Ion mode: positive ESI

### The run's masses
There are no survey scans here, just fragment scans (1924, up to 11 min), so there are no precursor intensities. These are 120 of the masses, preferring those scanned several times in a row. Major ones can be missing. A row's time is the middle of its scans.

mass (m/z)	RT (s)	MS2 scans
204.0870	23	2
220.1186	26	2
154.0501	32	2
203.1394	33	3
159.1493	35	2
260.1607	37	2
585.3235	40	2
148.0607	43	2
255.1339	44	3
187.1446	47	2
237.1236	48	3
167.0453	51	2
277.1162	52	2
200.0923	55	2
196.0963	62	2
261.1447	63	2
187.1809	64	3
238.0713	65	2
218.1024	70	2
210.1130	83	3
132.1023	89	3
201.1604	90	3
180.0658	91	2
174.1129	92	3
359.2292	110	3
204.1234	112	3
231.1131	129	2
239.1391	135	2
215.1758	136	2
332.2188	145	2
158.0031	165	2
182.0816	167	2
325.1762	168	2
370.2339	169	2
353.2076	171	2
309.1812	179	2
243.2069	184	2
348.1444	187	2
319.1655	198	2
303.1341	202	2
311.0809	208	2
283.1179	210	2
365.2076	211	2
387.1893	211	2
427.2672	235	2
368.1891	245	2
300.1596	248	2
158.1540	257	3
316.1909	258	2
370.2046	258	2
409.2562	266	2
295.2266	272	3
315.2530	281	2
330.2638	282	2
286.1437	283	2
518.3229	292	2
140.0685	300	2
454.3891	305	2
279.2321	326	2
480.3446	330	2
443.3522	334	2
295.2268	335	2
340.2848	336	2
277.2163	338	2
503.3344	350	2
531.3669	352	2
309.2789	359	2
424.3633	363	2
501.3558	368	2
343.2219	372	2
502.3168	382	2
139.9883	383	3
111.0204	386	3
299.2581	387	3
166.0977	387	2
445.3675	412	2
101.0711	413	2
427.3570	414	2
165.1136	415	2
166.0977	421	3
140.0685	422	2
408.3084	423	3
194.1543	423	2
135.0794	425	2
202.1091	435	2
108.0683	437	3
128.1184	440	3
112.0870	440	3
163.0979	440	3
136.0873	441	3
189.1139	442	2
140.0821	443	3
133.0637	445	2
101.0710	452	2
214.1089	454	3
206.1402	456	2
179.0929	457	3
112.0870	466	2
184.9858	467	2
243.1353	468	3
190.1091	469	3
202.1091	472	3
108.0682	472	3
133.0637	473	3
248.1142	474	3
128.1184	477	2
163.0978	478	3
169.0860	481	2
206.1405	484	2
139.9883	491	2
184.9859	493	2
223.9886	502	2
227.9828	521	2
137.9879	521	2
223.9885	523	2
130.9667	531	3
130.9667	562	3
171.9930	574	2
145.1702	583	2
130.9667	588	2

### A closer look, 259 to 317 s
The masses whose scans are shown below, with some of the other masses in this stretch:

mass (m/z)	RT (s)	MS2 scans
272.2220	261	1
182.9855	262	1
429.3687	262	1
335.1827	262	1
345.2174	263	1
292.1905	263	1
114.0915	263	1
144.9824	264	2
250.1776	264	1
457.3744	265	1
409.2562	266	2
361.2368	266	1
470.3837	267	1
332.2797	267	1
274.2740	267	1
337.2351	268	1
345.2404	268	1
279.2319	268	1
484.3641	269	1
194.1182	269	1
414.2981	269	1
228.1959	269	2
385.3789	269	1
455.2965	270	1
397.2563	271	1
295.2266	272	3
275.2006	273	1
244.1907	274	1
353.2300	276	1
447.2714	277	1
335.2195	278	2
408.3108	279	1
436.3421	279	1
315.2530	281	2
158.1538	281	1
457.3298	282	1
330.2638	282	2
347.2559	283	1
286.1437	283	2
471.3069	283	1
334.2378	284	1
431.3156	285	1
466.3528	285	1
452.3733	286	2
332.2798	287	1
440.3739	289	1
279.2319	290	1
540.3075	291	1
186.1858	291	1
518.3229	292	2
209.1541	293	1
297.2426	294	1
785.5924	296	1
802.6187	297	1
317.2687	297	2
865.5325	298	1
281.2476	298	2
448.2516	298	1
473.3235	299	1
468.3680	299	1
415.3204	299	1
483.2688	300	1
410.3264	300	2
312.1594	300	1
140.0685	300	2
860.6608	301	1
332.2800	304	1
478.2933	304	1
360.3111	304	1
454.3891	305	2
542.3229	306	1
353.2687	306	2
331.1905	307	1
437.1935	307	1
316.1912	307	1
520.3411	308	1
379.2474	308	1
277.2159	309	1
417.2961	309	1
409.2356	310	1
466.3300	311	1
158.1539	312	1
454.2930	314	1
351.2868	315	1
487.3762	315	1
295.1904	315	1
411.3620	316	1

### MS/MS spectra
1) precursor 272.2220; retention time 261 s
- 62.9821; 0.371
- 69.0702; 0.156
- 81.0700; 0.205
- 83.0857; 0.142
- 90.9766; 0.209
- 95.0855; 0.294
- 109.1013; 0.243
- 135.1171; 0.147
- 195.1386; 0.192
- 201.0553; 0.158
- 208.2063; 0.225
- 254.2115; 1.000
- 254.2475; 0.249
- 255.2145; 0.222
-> [M+H]+ of C15H29NO3; a weak lead is Gly-C13:0, CCCCCCCCCCCCC(=O)NCC(=O)O or something close to it.
Annotated peaks:
- m/z 254.2115 C15H28NO2+ loss of H2O
- m/z 208.2063 C14H26N+ loss of CH2O2 + H2O
- m/z 195.1386 C12H19O2+
- m/z 135.1171 C10H15+
- m/z 109.1013 C8H13+ loss of C7H17NO3
- m/z 95.0855 C7H11+ loss of C8H19NO3
- m/z 83.0857 C6H11+ loss of C9H19NO3
- m/z 81.0700 C6H9+ loss of C9H21NO3
- m/z 69.0702 C5H9+

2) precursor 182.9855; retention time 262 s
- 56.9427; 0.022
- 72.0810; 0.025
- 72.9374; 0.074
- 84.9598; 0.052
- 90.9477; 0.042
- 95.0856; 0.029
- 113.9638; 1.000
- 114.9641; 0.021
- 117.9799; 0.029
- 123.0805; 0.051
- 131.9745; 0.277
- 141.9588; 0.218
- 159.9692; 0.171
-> Likely inorganic or metal-containing ion.

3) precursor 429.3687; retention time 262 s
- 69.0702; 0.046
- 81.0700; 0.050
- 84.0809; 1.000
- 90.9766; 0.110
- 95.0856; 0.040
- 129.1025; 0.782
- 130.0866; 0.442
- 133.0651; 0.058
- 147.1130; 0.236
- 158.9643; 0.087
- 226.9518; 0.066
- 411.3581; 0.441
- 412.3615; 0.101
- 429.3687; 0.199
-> Likely formula C24H48N2O4 ([M+H]+, ion C24H49N2O4+).
Candidates for C24H48N2O4 [M+H]+, with the chance of each:
- 6-amino-2-(12-hydroxyoctadecanoylamino)hexanoic acid, CCCCCCC(O)CCCCCCCCCCC(=O)NC(CCCCN)C(=O)O: 45%
- CCCCCCCCCCCCCCCC(O)CC(=O)NC(CCCCN)C(=O)O (in silico): 6%
- other: 49%
Annotated peaks:
- m/z 429.3687 C24H49N2O4+ precursor
- m/z 411.3581 C24H47N2O3+ loss of H2O
- m/z 147.1130 C6H15N2O2+
- m/z 133.0651 C9H9O+
- m/z 130.0866 C6H12NO2+
- m/z 129.1025 C6H13N2O+
- m/z 95.0856 C7H11+
- m/z 84.0809 C5H10N+
- m/z 81.0700 C6H9+
- m/z 69.0702 C5H9+

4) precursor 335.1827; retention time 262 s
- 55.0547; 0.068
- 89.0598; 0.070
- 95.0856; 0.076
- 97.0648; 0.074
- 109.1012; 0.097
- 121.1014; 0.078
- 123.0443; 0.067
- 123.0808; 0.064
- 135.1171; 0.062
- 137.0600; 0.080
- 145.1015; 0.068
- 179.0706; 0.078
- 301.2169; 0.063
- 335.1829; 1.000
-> Ion formula probably C17H28NaO5+.
Annotated peaks:
- m/z 335.1829 C17H28NaO5+ precursor
- m/z 179.0706 C10H11O3+
- m/z 145.1015 C11H13+
- m/z 137.0600 C8H9O2+ loss of C9H19NaO3
- m/z 135.1171 C10H15+
- m/z 123.0808 C8H11O+
- m/z 123.0443 C7H7O2+
- m/z 121.1014 C9H13+
- m/z 109.1012 C8H13+
- m/z 97.0648 C6H9O+
- m/z 95.0856 C7H11+
- m/z 55.0547 C4H7+

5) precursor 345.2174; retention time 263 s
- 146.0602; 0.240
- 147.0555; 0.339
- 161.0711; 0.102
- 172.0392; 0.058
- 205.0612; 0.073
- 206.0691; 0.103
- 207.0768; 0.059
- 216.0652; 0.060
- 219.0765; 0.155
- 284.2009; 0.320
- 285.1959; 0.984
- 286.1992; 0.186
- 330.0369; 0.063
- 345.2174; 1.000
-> Likely formula C20H28N2O3 ([M+H]+, ion C20H29N2O3+).
Annotated peaks:
- m/z 345.2174 C20H29N2O3+ precursor
- m/z 285.1959 C18H25N2O+ loss of C2H4O2
- m/z 284.2009 C19H26NO+ loss of CH3NO2
- m/z 219.0765 C11H11N2O3+ loss of C9H18
- m/z 216.0652 C12H10NO3+ loss of C8H19N
- m/z 207.0768 C10H11N2O3+ loss of C10H18
- m/z 206.0691 C10H10N2O3+•
- m/z 205.0612 C10H9N2O3+ loss of C10H20
- m/z 172.0392 C10H6NO2+ loss of C10H23NO
- m/z 161.0711 C9H9N2O+ loss of C11H20O2
- m/z 147.0555 C8H7N2O+ loss of C12H22O2
- m/z 146.0602 C9H8NO+ loss of C11H21NO2

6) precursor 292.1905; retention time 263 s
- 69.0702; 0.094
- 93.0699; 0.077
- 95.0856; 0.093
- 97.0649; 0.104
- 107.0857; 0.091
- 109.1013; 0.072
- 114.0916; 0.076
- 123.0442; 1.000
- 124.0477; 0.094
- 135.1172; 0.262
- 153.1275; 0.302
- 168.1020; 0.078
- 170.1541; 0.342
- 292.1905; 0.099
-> [M+H]+ of C17H25NO3; best candidate, uncertain: N-[(3,4-dihydroxyphenyl)methyl]-8-methylnon-6-enamide, CC(C)C=CCCCCC(=O)NCc1ccc(O)c(O)c1.
Candidates for C17H25NO3 [M+H]+, with the chance of each:
- N-[(3,4-dihydroxyphenyl)methyl]-8-methylnon-6-enamide, CC(C)C=CCCCCC(=O)NCc1ccc(O)c(O)c1: 60%
- other: 40%
Annotated peaks:
- m/z 292.1905 C17H26NO3+ precursor
- m/z 170.1541 C10H20NO+ loss of C7H6O2
- m/z 168.1020 C9H14NO2+ loss of C8H12O
- m/z 153.1275 C10H17O+ loss of C7H9NO2
- m/z 135.1172 C10H15+ loss of C7H11NO3
- m/z 123.0442 C7H7O2+ loss of C10H19NO
- m/z 114.0916 C6H12NO+ loss of C11H14O2
- m/z 109.1013 C8H13+ loss of C9H13NO3
- m/z 107.0857 C8H11+ loss of C9H15NO3
- m/z 97.0649 C6H9O+ loss of C11H17NO2
- m/z 95.0856 C7H11+ loss of C10H15NO3
- m/z 93.0699 C7H9+ loss of C10H17NO3
- m/z 69.0702 C5H9+

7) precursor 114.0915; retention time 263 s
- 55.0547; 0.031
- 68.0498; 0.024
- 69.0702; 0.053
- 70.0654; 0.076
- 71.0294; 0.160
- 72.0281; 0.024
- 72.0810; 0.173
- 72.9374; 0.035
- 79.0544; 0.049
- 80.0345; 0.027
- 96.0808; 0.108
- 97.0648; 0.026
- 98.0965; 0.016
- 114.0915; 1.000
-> Likely formula C6H11NO ([M+H]+, ion C6H12NO+).
Annotated peaks:
- m/z 114.0915 C6H12NO+ precursor
- m/z 97.0648 C6H9O+ loss of NH3
- m/z 96.0808 C6H10N+ loss of H2O
- m/z 79.0544 C6H7+ loss of H2O + NH3
- m/z 72.0810 C4H10N+ loss of C2H2O
- m/z 70.0654 C4H8N+ loss of C2H4O
- m/z 69.0702 C5H9+ loss of CH3NO
- m/z 68.0498 C4H6N+ loss of C2H6O
- m/z 55.0547 C4H7+ loss of C2H5NO

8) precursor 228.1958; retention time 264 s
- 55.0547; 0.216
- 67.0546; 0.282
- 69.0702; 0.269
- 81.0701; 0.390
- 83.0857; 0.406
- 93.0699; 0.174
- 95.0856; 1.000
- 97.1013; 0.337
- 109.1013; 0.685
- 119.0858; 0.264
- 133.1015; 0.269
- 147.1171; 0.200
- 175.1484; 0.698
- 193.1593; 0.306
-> Ion formula C13H26NO2+; adduct and structure open.
Annotated peaks:
- m/z 193.1593 C13H21O+ loss of H2O + NH3
- m/z 175.1484 C13H19+ loss of 2 H2O + NH3
- m/z 147.1171 C11H15+
- m/z 133.1015 C10H13+
- m/z 119.0858 C9H11+
- m/z 109.1013 C8H13+ loss of C5H13NO2
- m/z 97.1013 C7H13+ loss of C6H13NO2
- m/z 95.0856 C7H11+ loss of C6H15NO2
- m/z 93.0699 C7H9+
- m/z 83.0857 C6H11+ loss of C7H15NO2
- m/z 81.0701 C6H9+ loss of C7H17NO2
- m/z 69.0702 C5H9+ loss of C8H17NO2
- m/z 67.0546 C5H7+ loss of C8H19NO2
- m/z 55.0547 C4H7+ loss of C9H19NO2

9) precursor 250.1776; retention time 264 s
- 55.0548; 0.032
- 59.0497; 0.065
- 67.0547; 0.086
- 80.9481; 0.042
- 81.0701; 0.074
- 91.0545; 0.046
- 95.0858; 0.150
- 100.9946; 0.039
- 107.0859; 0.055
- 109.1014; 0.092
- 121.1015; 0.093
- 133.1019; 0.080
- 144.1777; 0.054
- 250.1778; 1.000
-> [M+Na]+ of C13H25NO2; a weak lead is 13-aminotridec-8-enoic acid, NCCCCC=CCCCCCCC(=O)O or something close to it. Class: Fatty Acyls. This ion alone may not settle the call.
Annotated peaks:
- m/z 250.1778 C13H25NNaO2+ precursor
- m/z 133.1019 C10H13+
- m/z 121.1015 C9H13+
- m/z 109.1014 C8H13+ loss of C5H12NNaO2
- m/z 107.0859 C8H11+
- m/z 95.0858 C7H11+ loss of C6H14NNaO2
- m/z 91.0545 C7H7+
- m/z 81.0701 C6H9+ loss of C7H16NNaO2
- m/z 67.0547 C5H7+ loss of C8H18NNaO2
- m/z 59.0497 C3H7O+ loss of C10H18NNaO
- m/z 55.0548 C4H7+ loss of C9H18NNaO2

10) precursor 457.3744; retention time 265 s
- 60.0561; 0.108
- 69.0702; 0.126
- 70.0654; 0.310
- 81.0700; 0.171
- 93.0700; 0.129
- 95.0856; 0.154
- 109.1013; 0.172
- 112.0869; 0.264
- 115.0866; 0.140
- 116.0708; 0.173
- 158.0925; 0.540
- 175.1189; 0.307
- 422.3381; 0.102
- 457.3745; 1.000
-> Likely formula C24H48N4O4 ([M+H]+, ion C24H49N4O4+). Class: Carboxylic acids and derivatives.
Candidates for C24H48N4O4 [M+H]+, with the chance of each:
- CCCCCCCCCCCCCCCC(O)CC(=O)NC(CCCNC(=N)N)C(=O)O (in silico): 8%
- CCCCCCC(O)CCCCCCCCCCC(=O)NC(CCCNC(=N)N)C(=O)O (in silico): 7%
- other: 85%
Annotated peaks:
- m/z 457.3745 C24H49N4O4+ precursor
- m/z 422.3381 C24H44N3O3+ loss of H2O + NH3
- m/z 175.1189 C6H15N4O2+
- m/z 158.0925 C6H12N3O2+
- m/z 116.0708 C5H10NO2+
- m/z 115.0866 C5H11N2O+
- m/z 112.0869 C5H10N3+
- m/z 109.1013 C8H13+
- m/z 95.0856 C7H11+
- m/z 93.0700 C7H9+
- m/z 81.0700 C6H9+
- m/z 70.0654 C4H8N+
- m/z 69.0702 C5H9+

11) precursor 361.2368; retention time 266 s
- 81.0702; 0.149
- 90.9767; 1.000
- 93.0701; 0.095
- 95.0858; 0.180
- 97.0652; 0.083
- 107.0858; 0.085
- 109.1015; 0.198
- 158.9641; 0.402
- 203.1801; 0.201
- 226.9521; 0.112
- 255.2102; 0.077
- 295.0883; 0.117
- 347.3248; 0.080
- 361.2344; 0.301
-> Ion formula probably C22H33O4+. Some main peaks are unassigned, so the spectrum may be mixed.

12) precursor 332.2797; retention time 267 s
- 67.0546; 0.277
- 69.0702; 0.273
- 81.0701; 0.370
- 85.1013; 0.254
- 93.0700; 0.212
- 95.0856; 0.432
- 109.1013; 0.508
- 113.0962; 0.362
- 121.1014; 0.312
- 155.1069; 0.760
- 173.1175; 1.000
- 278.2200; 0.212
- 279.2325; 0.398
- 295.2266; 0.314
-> Likely formula C18H34O4 ([M+NH4]+, ion C18H38NO4+).
Annotated peaks:
- m/z 279.2325 C18H31O2+ loss of 2 H2O + NH3
- m/z 173.1175 C9H17O3+ loss of C9H21NO
- m/z 155.1069 C9H15O2+
- m/z 121.1014 C9H13+
- m/z 113.0962 C7H13O+
- m/z 109.1013 C8H13+
- m/z 95.0856 C7H11+
- m/z 93.0700 C7H9+
- m/z 85.1013 C6H13+
- m/z 81.0701 C6H9+
- m/z 69.0702 C5H9+
- m/z 67.0546 C5H7+

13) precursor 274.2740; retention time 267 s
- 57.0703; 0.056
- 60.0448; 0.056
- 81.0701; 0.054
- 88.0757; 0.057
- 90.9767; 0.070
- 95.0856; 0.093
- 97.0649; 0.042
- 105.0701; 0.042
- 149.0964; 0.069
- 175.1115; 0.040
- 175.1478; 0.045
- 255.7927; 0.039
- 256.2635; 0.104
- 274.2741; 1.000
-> Ion formula probably C16H36NO2+.
Candidates, with the chance of each:
- Palmitic acid, CCCCCCCCCCCCCCCC(=O)O as [M+NH4]+: 12%
- Lauryldiethanolamine, CCCCCCCCCCCCN(CCO)CCO as [M+H]+: 5%
- other: 83%
Annotated peaks:
- m/z 274.2741 C16H36NO2+ precursor
- m/z 256.2635 C16H34NO+ loss of H2O
- m/z 97.0649 C6H9O+
- m/z 95.0856 C7H11+
- m/z 88.0757 C4H10NO+ loss of C12H26O
- m/z 81.0701 C6H9+
- m/z 60.0448 C2H6NO+
- m/z 57.0703 C4H9+

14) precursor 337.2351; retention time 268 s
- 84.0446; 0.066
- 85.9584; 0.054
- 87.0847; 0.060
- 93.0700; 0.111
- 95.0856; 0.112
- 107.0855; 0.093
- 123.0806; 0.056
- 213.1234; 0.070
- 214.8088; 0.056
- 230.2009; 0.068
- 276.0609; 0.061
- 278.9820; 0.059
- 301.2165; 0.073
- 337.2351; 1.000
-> Appears at about the same time as scan 12, and together they fit one molecule, C18H34O4, as [M+NH4]+ there and [M+Na]+ here. That would make the ion C18H34NaO4+.

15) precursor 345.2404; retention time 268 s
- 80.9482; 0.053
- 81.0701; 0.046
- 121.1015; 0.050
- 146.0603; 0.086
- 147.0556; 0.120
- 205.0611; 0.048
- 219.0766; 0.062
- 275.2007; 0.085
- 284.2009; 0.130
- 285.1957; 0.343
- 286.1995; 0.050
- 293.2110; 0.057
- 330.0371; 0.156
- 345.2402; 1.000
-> Small ions: 121.1015 C9H13+, 81.0701 C6H9+.

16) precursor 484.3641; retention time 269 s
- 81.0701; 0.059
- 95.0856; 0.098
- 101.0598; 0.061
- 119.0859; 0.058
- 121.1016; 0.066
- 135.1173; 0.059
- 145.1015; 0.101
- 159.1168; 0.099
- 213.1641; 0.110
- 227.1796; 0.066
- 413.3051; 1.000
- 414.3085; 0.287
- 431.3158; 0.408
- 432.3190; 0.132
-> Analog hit: trihydroxycholestanoic acid | CC(CCCC(C)C1CCC2C3C(O)CC4CC(O)CCC4(C)C3CC(O)C12C)C(=O)O | [M+NH4]+ | delta +15.9949 | +O. 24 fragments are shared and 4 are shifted. Formula C27H46O6, [M+NH4]+. Likely change: an extra oxygen (hydroxylated or oxidized form). The link is tentative.
Annotated peaks:
- m/z 431.3158 C27H43O4+ loss of 2 H2O + NH3
- m/z 413.3051 C27H41O3+
- m/z 227.1796 C17H23+
- m/z 213.1641 C16H21+
- m/z 159.1168 C12H15+
- m/z 145.1015 C11H13+
- m/z 135.1173 C10H15+
- m/z 121.1016 C9H13+
- m/z 119.0859 C9H11+
- m/z 95.0856 C7H11+
- m/z 81.0701 C6H9+

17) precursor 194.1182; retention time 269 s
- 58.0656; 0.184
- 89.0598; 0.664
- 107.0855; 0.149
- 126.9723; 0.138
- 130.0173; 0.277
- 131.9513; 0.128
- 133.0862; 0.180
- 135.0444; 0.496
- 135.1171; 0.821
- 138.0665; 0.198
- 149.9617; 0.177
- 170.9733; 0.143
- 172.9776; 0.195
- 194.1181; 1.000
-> Ion formula probably C11H16NO2+. The call may need more than this one scan.
Candidates, with the chance of each:
- (3-carboxyphenyl)methyl-trimethylazanium, C[N+](C)(C)Cc1cccc(C(=O)O)c1 as [M]+: 18%
- (4-carboxyphenyl)methyl-trimethylazanium, C[N+](C)(C)Cc1ccc(C(=O)O)cc1 as [M]+: 9%
- 1,3-Benzodioxolylbutanamine, CCC(N)Cc1ccc2c(c1)OCO2 as [M+H]+: 4%
- other: 69%
Annotated peaks:
- m/z 194.1181 C11H16NO2+ precursor
- m/z 135.1171 C10H15+ loss of CHNO2
- m/z 135.0444 C8H7O2+ loss of C3H9N
- m/z 107.0855 C8H11+ loss of C3H5NO2
- m/z 58.0656 C3H8N+ loss of C8H8O2

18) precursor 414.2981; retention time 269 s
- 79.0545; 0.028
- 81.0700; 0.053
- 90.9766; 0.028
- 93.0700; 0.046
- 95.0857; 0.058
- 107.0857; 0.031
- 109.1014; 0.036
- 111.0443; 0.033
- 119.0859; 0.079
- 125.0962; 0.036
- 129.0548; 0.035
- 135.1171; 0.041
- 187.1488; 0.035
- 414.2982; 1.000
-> Small ions: 135.1171 C10H15+, 129.0548 C6H9O3+, 125.0962 C8H13O+, 119.0859 C9H11+, 111.0443 C6H7O2+, 109.1014 C8H13+, 107.0857 C8H11+, 95.0857 C7H11+, 93.0700 C7H9+, 81.0700 C6H9+, 79.0545 C6H7+. Ranked ion formulas (unconfirmed): C19H45NO6P+ 0.35.

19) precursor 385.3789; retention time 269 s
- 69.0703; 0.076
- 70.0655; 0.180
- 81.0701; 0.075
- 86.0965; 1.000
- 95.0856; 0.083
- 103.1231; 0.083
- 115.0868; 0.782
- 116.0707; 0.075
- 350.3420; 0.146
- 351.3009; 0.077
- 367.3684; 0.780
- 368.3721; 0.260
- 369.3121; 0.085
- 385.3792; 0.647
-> Likely formula C23H48N2O2 ([M+H]+, ion C23H49N2O2+).
Candidates for C23H48N2O2 [M+H]+, with the chance of each:
- CCCCCCC(O)CCCCCCCCCCC(=O)NCCCCCN (in silico): 13%
- CCCCCCCCCCCCCCCC(O)CC(=O)NCCCCCN (in silico): 6%
- other: 81%
Annotated peaks:
- m/z 385.3792 C23H49N2O2+ precursor
- m/z 367.3684 C23H47N2O+ loss of H2O
- m/z 350.3420 C23H44NO+ loss of H2O + NH3
- m/z 116.0707 C5H10NO2+
- m/z 115.0868 C5H11N2O+
- m/z 103.1231 C5H15N2+
- m/z 95.0856 C7H11+
- m/z 86.0965 C5H12N+
- m/z 81.0701 C6H9+
- m/z 70.0655 C4H8N+
- m/z 69.0703 C5H9+

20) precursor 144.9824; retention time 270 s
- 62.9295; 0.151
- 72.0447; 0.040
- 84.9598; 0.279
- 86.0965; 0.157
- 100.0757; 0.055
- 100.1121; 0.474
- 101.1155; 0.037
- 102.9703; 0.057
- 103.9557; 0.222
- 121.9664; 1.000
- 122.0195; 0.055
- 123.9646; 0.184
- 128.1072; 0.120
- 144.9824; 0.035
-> Likely inorganic or metal-containing ion. A better scan would help confirm this.

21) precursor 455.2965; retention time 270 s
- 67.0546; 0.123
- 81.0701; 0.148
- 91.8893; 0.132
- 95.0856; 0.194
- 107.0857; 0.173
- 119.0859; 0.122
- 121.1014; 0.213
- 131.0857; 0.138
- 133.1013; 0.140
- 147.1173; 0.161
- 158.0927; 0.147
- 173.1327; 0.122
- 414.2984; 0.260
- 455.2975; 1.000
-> Small ions: 173.1327 C13H17+, 158.0927 C6H12N3O2+, 147.1173 C11H15+, 133.1013 C10H13+, 131.0857 C10H11+, 121.1014 C9H13+, 119.0859 C9H11+, 107.0857 C8H11+, 95.0856 C7H11+, 81.0701 C6H9+, 67.0546 C5H7+.

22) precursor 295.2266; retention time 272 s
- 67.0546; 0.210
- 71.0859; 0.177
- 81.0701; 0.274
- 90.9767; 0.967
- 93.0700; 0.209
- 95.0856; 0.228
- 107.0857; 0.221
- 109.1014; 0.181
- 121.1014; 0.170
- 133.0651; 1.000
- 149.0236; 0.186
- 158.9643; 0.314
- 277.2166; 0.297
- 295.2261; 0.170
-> Ion formula C18H31O3+; adduct and structure open.
Annotated peaks:
- m/z 295.2261 C18H31O3+ precursor
- m/z 277.2166 C18H29O2+ loss of H2O
- m/z 133.0651 C9H9O+
- m/z 121.1014 C9H13+ loss of C9H18O3
- m/z 109.1014 C8H13+ loss of C10H18O3
- m/z 107.0857 C8H11+ loss of C10H20O3
- m/z 95.0856 C7H11+
- m/z 93.0700 C7H9+
- m/z 81.0701 C6H9+
- m/z 71.0859 C5H11+
- m/z 67.0546 C5H7+

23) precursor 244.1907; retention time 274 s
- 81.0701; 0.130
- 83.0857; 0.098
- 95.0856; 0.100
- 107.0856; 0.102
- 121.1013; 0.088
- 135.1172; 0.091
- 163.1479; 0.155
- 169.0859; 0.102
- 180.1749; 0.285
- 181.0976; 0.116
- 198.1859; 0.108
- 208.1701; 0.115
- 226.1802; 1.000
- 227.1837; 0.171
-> Likely formula C13H25NO3 ([M+H]+, ion C13H26NO3+).
Candidates for C13H25NO3 [M+H]+, with the chance of each:
- 13-amino-13-oxotridecanoic acid, NC(=O)CCCCCCCCCCCC(=O)O (in silico): 21%
- other: 79%
Annotated peaks:
- m/z 226.1802 C13H24NO2+ loss of H2O
- m/z 208.1701 C13H22NO+ loss of 2 H2O
- m/z 198.1859 C12H24NO+ loss of CH2O2
- m/z 180.1749 C12H22N+ loss of CH2O2 + H2O
- m/z 163.1479 C12H19+
- m/z 135.1172 C10H15+
- m/z 121.1013 C9H13+
- m/z 107.0856 C8H11+
- m/z 95.0856 C7H11+ loss of C6H15NO3
- m/z 83.0857 C6H11+ loss of C7H15NO3
- m/z 81.0701 C6H9+ loss of C7H17NO3

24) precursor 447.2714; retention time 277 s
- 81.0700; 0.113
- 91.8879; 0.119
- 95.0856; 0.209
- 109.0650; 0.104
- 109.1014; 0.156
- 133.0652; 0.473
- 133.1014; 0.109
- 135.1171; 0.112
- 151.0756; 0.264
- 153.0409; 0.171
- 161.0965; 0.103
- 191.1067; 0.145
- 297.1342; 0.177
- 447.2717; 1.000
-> Small ions: 135.1171 C10H15+, 133.1014 C10H13+, 109.1014 C8H13+, 109.0650 C7H9O+, 95.0856 C7H11+, 81.0700 C6H9+.

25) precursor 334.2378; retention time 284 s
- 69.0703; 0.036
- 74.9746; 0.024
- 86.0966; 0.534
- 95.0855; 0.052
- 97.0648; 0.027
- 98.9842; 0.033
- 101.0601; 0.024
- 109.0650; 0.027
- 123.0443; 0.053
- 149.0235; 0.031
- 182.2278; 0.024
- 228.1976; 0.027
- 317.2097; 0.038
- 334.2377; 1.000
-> Likely formula C20H31NO3 ([M+H]+, ion C20H32NO3+). Class: Piperidines.
Candidates for C20H31NO3 [M+H]+, with the chance of each:
- O=C(CCCCCCCCc1ccc(O)c(O)c1)N1CCCCC1 (in silico): 22%
- other: 78%
Annotated peaks:
- m/z 334.2377 C20H32NO3+ precursor
- m/z 149.0235 C8H5O3+ loss of C12H27N
- m/z 123.0443 C7H7O2+
- m/z 109.0650 C7H9O+
- m/z 101.0601 C5H9O2+
- m/z 97.0648 C6H9O+
- m/z 95.0855 C7H11+
- m/z 86.0966 C5H12N+
- m/z 69.0703 C5H9+

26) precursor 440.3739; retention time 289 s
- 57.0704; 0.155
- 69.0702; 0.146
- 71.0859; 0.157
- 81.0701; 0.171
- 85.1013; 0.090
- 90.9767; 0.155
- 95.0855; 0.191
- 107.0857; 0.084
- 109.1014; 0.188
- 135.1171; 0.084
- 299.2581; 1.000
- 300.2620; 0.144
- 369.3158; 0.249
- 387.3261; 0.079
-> Ion formula probably C26H50NO4+.
Annotated peaks:
- m/z 387.3261 C26H43O2+ loss of 2 H2O + NH3
- m/z 369.3158 C26H41O+
- m/z 299.2581 C18H35O3+ loss of C8H15NO
- m/z 135.1171 C10H15+
- m/z 109.1014 C8H13+
- m/z 107.0857 C8H11+
- m/z 95.0855 C7H11+
- m/z 85.1013 C6H13+
- m/z 81.0701 C6H9+
- m/z 71.0859 C5H11+
- m/z 69.0702 C5H9+
- m/z 57.0704 C4H9+

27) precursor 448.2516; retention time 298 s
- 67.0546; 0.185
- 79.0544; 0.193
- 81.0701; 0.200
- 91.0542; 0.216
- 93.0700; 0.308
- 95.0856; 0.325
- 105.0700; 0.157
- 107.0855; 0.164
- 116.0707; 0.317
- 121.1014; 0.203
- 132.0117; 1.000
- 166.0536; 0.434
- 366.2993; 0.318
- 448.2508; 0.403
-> Level 4: C25H37NO4S | [M+H]+.
Annotated peaks:
- m/z 448.2508 C25H38NO4S+ precursor
- m/z 166.0536 C5H12NO3S+
- m/z 132.0117 C4H6NO2S+
- m/z 121.1014 C9H13+
- m/z 116.0707 C5H10NO2+
- m/z 107.0855 C8H11+
- m/z 105.0700 C8H9+
- m/z 95.0856 C7H11+
- m/z 93.0700 C7H9+
- m/z 91.0542 C7H7+
- m/z 81.0701 C6H9+
- m/z 79.0544 C6H7+
- m/z 67.0546 C5H7+

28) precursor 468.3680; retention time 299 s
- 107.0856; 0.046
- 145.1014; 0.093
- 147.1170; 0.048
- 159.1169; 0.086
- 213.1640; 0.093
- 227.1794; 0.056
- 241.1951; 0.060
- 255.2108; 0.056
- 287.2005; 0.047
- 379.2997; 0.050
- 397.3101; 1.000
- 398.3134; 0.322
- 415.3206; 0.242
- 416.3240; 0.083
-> Neutral formula C27H46O5 ([M+NH4]+); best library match trihydroxycholestanoic acid, SMILES CC(CCCC(C)C1CCC2C3C(O)CC4CC(O)CCC4(C)C3CC(O)C12C)C(=O)O.
Annotated peaks:
- m/z 415.3206 C27H43O3+ loss of 2 H2O + NH3
- m/z 397.3101 C27H41O2+
- m/z 379.2997 C27H39O+
- m/z 255.2108 C19H27+
- m/z 241.1951 C18H25+
- m/z 227.1794 C17H23+
- m/z 213.1640 C16H21+
- m/z 159.1169 C12H15+
- m/z 147.1170 C11H15+
- m/z 145.1014 C11H13+
- m/z 107.0856 C8H11+

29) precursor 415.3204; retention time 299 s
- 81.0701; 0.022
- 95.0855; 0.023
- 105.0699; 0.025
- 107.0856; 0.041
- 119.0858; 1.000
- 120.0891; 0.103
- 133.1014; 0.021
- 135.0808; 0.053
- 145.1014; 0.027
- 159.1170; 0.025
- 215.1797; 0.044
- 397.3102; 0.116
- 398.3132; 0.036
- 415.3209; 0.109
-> Appears at about the same time as scan 28, and the two masses fit one molecule, C27H46O5, as [M+NH4]+ there and [M+H-2H2O]+ here. That would make the ion C27H43O3+.
Annotated peaks:
- m/z 415.3209 C27H43O3+ precursor
- m/z 397.3102 C27H41O2+ loss of H2O
- m/z 215.1797 C16H23+
- m/z 135.0808 C9H11O+
- m/z 119.0858 C9H11+
- m/z 107.0856 C8H11+

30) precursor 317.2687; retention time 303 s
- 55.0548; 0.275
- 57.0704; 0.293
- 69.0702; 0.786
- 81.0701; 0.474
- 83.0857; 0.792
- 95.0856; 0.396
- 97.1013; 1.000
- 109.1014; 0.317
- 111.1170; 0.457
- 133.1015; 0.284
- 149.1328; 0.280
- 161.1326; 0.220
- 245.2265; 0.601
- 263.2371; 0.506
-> Likely formula C18H36O4 ([M+H]+, ion C18H37O4+).
Annotated peaks:
- m/z 263.2371 C18H31O+ loss of 3 H2O
- m/z 245.2265 C18H29+
- m/z 161.1326 C12H17+
- m/z 149.1328 C11H17+
- m/z 133.1015 C10H13+
- m/z 111.1170 C8H15+
- m/z 109.1014 C8H13+
- m/z 97.1013 C7H13+
- m/z 95.0856 C7H11+
- m/z 83.0857 C6H11+
- m/z 81.0701 C6H9+
- m/z 69.0702 C5H9+
- m/z 57.0704 C4H9+
- m/z 55.0548 C4H7+

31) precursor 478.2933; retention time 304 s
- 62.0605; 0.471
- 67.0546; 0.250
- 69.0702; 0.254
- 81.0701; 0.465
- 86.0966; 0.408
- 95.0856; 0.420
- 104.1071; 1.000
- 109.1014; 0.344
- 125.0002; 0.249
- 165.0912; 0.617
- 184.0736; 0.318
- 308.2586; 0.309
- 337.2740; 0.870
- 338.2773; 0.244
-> Ion formula probably C23H45NO7P+.
Annotated peaks:
- m/z 337.2740 C21H37O3+ loss of C2H8NO4P
- m/z 308.2586 C19H34NO2+ loss of C4H11O5P
- m/z 184.0736 C5H15NO4P+
- m/z 165.0912 C10H13O2+
- m/z 125.0002 C2H6O4P+
- m/z 109.1014 C8H13+
- m/z 104.1071 C5H14NO+
- m/z 95.0856 C7H11+
- m/z 86.0966 C5H12N+
- m/z 81.0701 C6H9+
- m/z 69.0702 C5H9+
- m/z 67.0546 C5H7+
- m/z 62.0605 C2H8NO+

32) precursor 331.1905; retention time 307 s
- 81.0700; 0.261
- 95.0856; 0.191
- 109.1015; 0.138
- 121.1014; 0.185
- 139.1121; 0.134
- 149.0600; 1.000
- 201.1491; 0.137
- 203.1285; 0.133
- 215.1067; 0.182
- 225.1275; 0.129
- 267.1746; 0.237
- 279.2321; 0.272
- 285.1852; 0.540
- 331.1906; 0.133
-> Ion formula C20H27O4+; adduct and structure open.
Annotated peaks:
- m/z 331.1906 C20H27O4+ precursor
- m/z 285.1852 C19H25O2+ loss of CH2O2
- m/z 267.1746 C19H23O+ loss of CH2O2 + H2O
- m/z 225.1275 C16H17O+ loss of C4H10O3
- m/z 215.1067 C14H15O2+ loss of C6H12O2
- m/z 203.1285 C10H19O4+ loss of C10H8
- m/z 201.1491 C11H21O3+ loss of C9H6O
- m/z 149.0600 C9H9O2+ loss of C11H18O2
- m/z 139.1121 C9H15O+ loss of C11H12O3
- m/z 121.1014 C9H13+
- m/z 109.1015 C8H13+
- m/z 95.0856 C7H11+
- m/z 81.0700 C6H9+

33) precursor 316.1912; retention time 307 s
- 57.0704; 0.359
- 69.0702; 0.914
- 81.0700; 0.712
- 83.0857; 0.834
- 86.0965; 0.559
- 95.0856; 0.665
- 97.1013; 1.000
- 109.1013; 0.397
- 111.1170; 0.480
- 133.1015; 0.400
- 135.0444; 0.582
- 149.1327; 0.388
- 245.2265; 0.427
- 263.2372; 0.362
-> Ion formula C19H26NO3+; adduct and structure open.
Annotated peaks:
- m/z 149.1327 C11H17+ loss of C8H9NO3
- m/z 135.0444 C8H7O2+ loss of C11H19NO
- m/z 133.1015 C10H13+ loss of C9H13NO3
- m/z 111.1170 C8H15+
- m/z 109.1013 C8H13+
- m/z 97.1013 C7H13+
- m/z 95.0856 C7H11+
- m/z 86.0965 C5H12N+
- m/z 83.0857 C6H11+
- m/z 81.0700 C6H9+
- m/z 69.0702 C5H9+
- m/z 57.0704 C4H9+

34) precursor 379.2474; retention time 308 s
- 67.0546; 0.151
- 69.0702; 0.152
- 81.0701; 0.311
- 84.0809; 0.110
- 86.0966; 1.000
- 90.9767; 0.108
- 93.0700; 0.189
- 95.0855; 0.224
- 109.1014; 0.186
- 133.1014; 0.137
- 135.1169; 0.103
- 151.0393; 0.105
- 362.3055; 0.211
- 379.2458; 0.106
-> Small ions: 135.1169 C10H15+, 133.1014 C10H13+, 109.1014 C8H13+, 95.0855 C7H11+, 93.0700 C7H9+, 86.0966 C5H12N+, 84.0809 C5H10N+, 81.0701 C6H9+, 69.0702 C5H9+, 67.0546 C5H7+. Often a marker: 86.0966 (leucine or isoleucine immonium); isomers are possible.

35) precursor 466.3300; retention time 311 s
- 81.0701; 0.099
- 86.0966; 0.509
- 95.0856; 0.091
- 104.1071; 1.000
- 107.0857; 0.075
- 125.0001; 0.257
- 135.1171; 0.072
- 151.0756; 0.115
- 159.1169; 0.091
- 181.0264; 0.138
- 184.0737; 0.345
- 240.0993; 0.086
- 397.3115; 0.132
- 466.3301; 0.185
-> Lipid LPC O-15:1 (C23H48NO6P, [M+H]+); chains and positions are not fixed.
Annotated peaks:
- m/z 466.3301 C23H49NO6P+ precursor
- m/z 240.0993 C8H19NO5P+
- m/z 184.0737 C5H15NO4P+
- m/z 181.0264 C5H10O5P+
- m/z 159.1169 C12H15+
- m/z 151.0756 C9H11O2+
- m/z 135.1171 C10H15+
- m/z 125.0001 C2H6O4P+
- m/z 107.0857 C8H11+
- m/z 104.1071 C5H14NO+
- m/z 95.0856 C7H11+
- m/z 86.0966 C5H12N+
- m/z 81.0701 C6H9+

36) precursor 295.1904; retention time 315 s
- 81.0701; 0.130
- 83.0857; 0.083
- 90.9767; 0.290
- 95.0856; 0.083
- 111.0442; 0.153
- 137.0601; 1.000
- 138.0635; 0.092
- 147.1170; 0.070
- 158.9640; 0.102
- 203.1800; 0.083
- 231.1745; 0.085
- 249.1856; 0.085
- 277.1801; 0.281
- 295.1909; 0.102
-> Ion formula C17H27O4+; adduct and structure open.
Annotated peaks:
- m/z 295.1909 C17H27O4+ precursor
- m/z 277.1801 C17H25O3+ loss of H2O
- m/z 249.1856 C16H25O2+ loss of CH2O2
- m/z 231.1745 C16H23O+ loss of CH2O2 + H2O
- m/z 203.1800 C15H23+ loss of C2H4O4
- m/z 147.1170 C11H15+ loss of C6H12O4
- m/z 137.0601 C8H9O2+ loss of C9H18O2
- m/z 111.0442 C6H7O2+ loss of C11H20O2
- m/z 95.0856 C7H11+
- m/z 83.0857 C6H11+
- m/z 81.0701 C6H9+

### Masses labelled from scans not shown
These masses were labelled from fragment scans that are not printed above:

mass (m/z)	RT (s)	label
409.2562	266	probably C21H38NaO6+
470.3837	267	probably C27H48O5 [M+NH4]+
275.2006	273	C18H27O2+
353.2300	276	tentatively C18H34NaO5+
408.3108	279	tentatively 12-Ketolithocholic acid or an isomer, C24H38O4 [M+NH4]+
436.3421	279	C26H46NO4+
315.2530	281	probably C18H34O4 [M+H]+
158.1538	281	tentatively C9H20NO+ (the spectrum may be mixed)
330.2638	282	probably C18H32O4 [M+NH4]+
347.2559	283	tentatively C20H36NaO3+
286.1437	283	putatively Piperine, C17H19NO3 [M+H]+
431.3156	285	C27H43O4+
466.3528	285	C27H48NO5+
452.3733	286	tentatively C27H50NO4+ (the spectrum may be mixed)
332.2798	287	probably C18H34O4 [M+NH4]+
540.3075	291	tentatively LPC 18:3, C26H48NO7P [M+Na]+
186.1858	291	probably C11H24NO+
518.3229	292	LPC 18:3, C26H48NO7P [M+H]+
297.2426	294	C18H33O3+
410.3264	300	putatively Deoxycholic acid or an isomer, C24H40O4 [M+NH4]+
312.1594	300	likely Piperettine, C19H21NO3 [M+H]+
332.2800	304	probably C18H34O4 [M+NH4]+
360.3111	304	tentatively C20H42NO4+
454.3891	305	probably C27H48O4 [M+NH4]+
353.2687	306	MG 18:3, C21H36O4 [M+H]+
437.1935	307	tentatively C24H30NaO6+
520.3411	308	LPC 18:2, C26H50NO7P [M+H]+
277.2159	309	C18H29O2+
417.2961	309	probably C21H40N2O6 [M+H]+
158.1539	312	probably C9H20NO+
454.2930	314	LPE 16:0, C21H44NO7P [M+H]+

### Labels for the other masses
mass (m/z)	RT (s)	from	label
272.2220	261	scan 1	tentatively Gly-C13:0 or an isomer, C15H29NO3 [M+H]+
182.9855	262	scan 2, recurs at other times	probably an inorganic or metal-containing ion (perhaps background, or a peak's tail)
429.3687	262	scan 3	probably C24H48N2O4 [M+H]+
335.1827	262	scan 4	tentatively C17H28NaO5+
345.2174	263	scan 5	probably C20H28N2O3 [M+H]+
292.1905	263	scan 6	tentatively N-[(3,4-dihydroxyphenyl)methyl]-8-methylnon-6-enamide, C17H25NO3 [M+H]+
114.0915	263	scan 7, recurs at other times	probably C6H11NO [M+H]+ (perhaps background, or a peak's tail)
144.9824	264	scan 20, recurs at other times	probably an inorganic or metal-containing ion (perhaps background, or a peak's tail)
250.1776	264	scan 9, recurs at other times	tentatively 13-aminotridec-8-enoic acid or an isomer, C13H25NO2 [M+Na]+ (perhaps background, or a peak's tail)
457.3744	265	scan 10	probably C24H48N4O4 [M+H]+
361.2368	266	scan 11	tentatively C22H33O4+ (the spectrum may be mixed)
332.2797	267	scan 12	probably C18H34O4 [M+NH4]+
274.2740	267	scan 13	tentatively C16H36NO2+
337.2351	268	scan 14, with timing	probably [M+Na]+ of the molecule that gives 332.2797 (C18H34O4)
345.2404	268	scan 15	unknown
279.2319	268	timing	probably [M+H-2H2O]+ of the molecule that gives 332.2797 (C18H34O4)
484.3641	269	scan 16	probably C27H46O6 [M+NH4]+
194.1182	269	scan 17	tentatively C11H16NO2+
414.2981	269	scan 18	unknown
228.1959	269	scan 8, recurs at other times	C13H26NO2+ (perhaps background, or a peak's tail)
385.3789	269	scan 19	probably C23H48N2O2 [M+H]+
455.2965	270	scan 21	unknown
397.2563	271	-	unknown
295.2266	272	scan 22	C18H31O3+
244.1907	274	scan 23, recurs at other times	probably C13H25NO3 [M+H]+ (perhaps background, or a peak's tail)
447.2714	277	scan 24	unknown
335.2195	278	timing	probably [M+Na]+ of the molecule that gives 330.2638 (C18H32O4)
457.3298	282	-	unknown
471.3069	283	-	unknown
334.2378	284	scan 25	probably C20H31NO3 [M+H]+
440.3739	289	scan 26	tentatively C26H50NO4+
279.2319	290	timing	probably [M+H-2H2O]+ of the molecule that gives 332.2798 (C18H34O4)
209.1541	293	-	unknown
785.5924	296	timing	probably [2M+H]+ of the molecule that gives 410.3264 (putatively Deoxycholic acid or an isomer)
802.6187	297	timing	probably [2M+NH4]+ of the molecule that gives 410.3264 (putatively Deoxycholic acid or an isomer)
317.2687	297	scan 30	probably C18H36O4 [M+H]+
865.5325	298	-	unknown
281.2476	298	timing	probably [M+H-2H2O]+ of the molecule that gives 317.2687 (C18H36O4)
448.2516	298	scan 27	probably C25H37NO4S [M+H]+
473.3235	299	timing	probably [M+Na]+ of the molecule that gives 468.3680 (putatively trihydroxycholestanoic acid)
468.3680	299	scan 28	putatively trihydroxycholestanoic acid, C27H46O5 [M+NH4]+
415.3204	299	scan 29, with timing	probably [M+H-2H2O]+ of the molecule that gives 468.3680 (putatively trihydroxycholestanoic acid)
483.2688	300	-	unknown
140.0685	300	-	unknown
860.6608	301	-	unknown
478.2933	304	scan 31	tentatively C23H45NO7P+
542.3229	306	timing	probably [M+Na]+ of the molecule that gives 520.3411 (LPC 18:2)
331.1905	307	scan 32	C20H27O4+
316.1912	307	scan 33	C19H26NO3+
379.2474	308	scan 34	unknown
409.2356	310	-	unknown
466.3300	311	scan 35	LPC O-15:1, C23H48NO6P [M+H]+
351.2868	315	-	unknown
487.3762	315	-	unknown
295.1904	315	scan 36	C17H27O4+
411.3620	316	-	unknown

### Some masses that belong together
- At 267 s, 3 masses probably come from one molecule, C18H34O4: 332.2797 [M+NH4]+, 337.2351 [M+Na]+ and 279.2319 [M+H-2H2O]+.
- At 282 s, 2 masses probably come from one molecule, C18H32O4: 330.2638 [M+NH4]+ and 335.2195 [M+Na]+.
- At 287 s, 2 masses probably come from one molecule, C18H34O4: 332.2798 [M+NH4]+ and 279.2319 [M+H-2H2O]+.
- At 297 s, 2 masses probably come from one molecule, C18H36O4: 317.2687 [M+H]+ and 281.2476 [M+H-2H2O]+.
- At 299 s, 3 masses probably come from one molecule, putatively trihydroxycholestanoic acid (C27H46O5): 468.3680 [M+NH4]+, 473.3235 [M+Na]+ and 415.3204 [M+H-2H2O]+.
- At 300 s, 3 masses probably come from one molecule, putatively Deoxycholic acid or an isomer (C24H40O4): 410.3264 [M+NH4]+, 785.5924 [2M+H]+ and 802.6187 [2M+NH4]+.
- At 308 s, 2 masses probably come from one molecule, LPC 18:2 (C26H50NO7P): 520.3411 [M+H]+ and 542.3229 [M+Na]+.